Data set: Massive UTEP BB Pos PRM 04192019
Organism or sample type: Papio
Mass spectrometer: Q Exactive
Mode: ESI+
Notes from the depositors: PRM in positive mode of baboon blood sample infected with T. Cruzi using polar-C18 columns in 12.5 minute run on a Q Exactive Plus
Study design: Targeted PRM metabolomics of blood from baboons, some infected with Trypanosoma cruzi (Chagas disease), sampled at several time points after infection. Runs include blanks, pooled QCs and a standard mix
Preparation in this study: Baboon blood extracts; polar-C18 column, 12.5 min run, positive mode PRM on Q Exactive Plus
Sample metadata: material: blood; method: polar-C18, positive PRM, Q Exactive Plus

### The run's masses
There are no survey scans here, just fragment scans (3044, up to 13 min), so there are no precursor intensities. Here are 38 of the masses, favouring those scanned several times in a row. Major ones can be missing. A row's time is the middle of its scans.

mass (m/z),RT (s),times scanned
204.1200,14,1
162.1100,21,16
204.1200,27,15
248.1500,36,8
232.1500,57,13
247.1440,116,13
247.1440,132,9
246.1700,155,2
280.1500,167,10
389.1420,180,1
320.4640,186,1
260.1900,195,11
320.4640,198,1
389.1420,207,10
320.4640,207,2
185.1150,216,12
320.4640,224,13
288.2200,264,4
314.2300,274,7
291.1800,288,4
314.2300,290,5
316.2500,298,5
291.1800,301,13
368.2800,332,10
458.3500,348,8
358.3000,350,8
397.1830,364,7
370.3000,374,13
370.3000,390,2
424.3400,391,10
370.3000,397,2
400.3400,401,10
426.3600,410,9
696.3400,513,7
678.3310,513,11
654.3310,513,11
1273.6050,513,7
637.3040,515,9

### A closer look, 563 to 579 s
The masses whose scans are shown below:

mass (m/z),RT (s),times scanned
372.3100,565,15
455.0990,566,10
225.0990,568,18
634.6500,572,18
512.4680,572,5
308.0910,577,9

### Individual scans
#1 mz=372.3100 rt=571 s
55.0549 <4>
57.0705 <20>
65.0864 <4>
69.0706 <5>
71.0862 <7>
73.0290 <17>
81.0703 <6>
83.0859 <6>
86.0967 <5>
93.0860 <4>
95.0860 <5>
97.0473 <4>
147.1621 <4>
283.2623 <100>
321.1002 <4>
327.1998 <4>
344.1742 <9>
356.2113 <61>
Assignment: Tentative composition C21H42NO4+. A better scan would help confirm this.
Peaks:
55.0549 C4H7+
57.0705 C4H9+
69.0706 C5H9+
71.0862 C5H11+
73.0290 C3H5O2+
81.0703 C6H9+
83.0859 C6H11+
86.0967 C5H12N+
95.0860 C7H11+
283.2623 C18H35O2+ (loss of C3H7NO2)

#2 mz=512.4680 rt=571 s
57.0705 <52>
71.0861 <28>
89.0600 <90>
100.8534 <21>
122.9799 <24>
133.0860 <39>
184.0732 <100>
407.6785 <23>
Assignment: Low-mass fragments fit 89.0600 C4H9O2+, 71.0861 C5H11+, 57.0705 C4H9+. Formula: undetermined. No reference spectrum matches.

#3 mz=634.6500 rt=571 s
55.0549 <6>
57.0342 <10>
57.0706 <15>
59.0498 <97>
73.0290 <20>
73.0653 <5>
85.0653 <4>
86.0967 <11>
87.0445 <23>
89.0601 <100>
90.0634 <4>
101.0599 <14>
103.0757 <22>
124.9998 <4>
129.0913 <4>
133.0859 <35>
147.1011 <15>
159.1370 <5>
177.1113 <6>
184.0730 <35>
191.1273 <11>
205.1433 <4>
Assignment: Low-mass fragments fit 89.0601 C4H9O2+, 87.0445 C4H7O2+, 86.0967 C5H12N+, 73.0290 C3H5O2+, 59.0498 C3H7O+, 57.0706 C4H9+, 57.0342 C3H5O+, 55.0549 C4H7+. Formula: undetermined. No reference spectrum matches.

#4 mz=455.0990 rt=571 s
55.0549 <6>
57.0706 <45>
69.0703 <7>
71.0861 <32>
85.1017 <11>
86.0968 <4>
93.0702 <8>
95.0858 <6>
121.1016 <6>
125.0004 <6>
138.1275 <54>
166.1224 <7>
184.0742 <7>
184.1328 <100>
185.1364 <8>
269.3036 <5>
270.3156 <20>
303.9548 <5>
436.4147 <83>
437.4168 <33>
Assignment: Low-mass fragments fit 121.1016 C9H13+, 95.0858 C7H11+, 93.0702 C7H9+, 85.1017 C6H13+, 71.0861 C5H11+, 69.0703 C5H9+, 57.0706 C4H9+, 55.0549 C4H7+. Formula: undetermined. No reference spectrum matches.

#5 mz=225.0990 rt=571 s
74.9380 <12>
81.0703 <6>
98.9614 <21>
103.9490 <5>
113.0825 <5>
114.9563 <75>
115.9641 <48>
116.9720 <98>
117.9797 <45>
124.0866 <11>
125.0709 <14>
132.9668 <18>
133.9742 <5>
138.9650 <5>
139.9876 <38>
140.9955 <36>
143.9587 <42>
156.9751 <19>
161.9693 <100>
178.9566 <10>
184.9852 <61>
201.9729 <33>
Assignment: Reads as inorganic or metal-containing ion. A better scan would help confirm this.

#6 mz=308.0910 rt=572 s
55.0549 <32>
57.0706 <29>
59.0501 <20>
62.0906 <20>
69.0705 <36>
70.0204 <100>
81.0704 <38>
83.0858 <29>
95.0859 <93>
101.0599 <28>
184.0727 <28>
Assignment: Tentative composition C18H14NO4+. A better scan would help confirm this.

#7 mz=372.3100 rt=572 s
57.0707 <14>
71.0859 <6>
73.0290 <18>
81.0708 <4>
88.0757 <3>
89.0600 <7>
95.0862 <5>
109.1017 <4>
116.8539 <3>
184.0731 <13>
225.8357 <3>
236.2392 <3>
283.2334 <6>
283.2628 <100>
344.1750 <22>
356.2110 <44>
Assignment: Tentative composition C21H42NO4+. A better scan would help confirm this.
Peaks:
57.0707 C4H9+
71.0859 C5H11+
73.0290 C3H5O2+
95.0862 C7H11+
283.2628 C18H35O2+ (loss of C3H7NO2)

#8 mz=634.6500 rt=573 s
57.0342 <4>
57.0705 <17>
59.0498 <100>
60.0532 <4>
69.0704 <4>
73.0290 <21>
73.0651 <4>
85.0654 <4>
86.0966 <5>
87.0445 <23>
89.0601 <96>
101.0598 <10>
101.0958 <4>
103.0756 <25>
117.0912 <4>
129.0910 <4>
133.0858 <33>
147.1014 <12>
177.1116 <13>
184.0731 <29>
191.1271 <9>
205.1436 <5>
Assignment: Low-mass fragments fit 89.0601 C4H9O2+, 87.0445 C4H7O2+, 86.0966 C5H12N+, 73.0290 C3H5O2+, 59.0498 C3H7O+, 57.0705 C4H9+. Formula: undetermined. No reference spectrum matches.

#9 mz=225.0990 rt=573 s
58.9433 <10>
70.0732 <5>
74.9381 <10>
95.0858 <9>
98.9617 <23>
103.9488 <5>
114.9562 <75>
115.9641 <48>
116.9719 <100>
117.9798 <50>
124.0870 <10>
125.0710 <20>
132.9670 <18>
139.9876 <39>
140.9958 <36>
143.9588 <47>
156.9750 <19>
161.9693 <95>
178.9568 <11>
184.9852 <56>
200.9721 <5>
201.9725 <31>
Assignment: Reads as inorganic or metal-containing ion. A better scan would help confirm this.

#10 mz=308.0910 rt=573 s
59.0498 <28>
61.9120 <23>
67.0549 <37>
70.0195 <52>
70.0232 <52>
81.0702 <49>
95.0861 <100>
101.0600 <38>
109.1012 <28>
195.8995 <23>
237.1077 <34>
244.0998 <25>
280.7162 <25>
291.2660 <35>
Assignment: Tentative composition C18H14NO4+. A better scan would help confirm this.

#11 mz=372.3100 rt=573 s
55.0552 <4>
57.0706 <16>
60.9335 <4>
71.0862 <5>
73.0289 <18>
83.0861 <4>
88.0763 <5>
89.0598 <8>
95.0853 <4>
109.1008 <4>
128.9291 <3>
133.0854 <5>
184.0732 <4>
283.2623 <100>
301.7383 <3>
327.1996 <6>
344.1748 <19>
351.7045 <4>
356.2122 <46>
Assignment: Tentative composition C21H42NO4+. A better scan would help confirm this.
Peaks:
55.0552 C4H7+
57.0706 C4H9+
71.0862 C5H11+
73.0289 C3H5O2+
88.0763 C4H10NO+
283.2623 C18H35O2+ (loss of C3H7NO2)

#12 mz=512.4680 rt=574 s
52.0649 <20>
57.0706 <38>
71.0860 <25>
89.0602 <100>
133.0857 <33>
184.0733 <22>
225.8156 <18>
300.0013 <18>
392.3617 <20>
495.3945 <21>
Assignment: Tentative composition C31H62NO4+. A better scan would help confirm this.
Peaks:
57.0706 C4H9+
71.0860 C5H11+

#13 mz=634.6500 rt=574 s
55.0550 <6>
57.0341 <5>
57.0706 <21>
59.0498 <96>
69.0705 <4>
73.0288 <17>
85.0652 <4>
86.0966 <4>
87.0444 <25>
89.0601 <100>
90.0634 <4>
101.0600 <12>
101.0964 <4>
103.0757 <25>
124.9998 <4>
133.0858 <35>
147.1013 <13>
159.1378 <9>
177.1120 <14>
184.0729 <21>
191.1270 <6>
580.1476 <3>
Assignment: Low-mass fragments fit 89.0601 C4H9O2+, 87.0444 C4H7O2+, 73.0288 C3H5O2+, 59.0498 C3H7O+, 57.0706 C4H9+, 55.0550 C4H7+. Formula: undetermined. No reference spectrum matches.

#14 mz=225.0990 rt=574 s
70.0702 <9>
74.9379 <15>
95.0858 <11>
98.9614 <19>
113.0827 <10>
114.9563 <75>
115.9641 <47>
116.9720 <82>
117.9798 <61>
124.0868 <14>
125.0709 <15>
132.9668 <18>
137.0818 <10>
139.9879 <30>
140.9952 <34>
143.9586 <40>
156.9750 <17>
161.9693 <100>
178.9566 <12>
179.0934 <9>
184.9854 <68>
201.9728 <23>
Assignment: Reads as inorganic or metal-containing ion. A better scan would help confirm this.

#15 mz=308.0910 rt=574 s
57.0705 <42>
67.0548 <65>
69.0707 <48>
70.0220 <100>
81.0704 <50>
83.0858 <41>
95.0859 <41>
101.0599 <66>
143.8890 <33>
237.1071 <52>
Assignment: Tentative composition C18H14NO4+. A better scan would help confirm this.

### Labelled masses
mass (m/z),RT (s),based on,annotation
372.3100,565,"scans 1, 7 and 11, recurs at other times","tentatively C21H42NO4+ (perhaps background, or a peak's tail)"
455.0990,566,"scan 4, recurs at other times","not assigned (perhaps background, or a peak's tail)"
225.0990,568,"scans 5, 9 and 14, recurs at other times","probably an inorganic or metal-containing ion (perhaps background, or a peak's tail)"
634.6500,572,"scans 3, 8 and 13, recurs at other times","not assigned (perhaps background, or a peak's tail)"
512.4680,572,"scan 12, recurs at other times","tentatively C31H62NO4+ (perhaps background, or a peak's tail)"
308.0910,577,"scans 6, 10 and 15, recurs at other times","tentatively C18H14NO4+ (perhaps background, or a peak's tail)"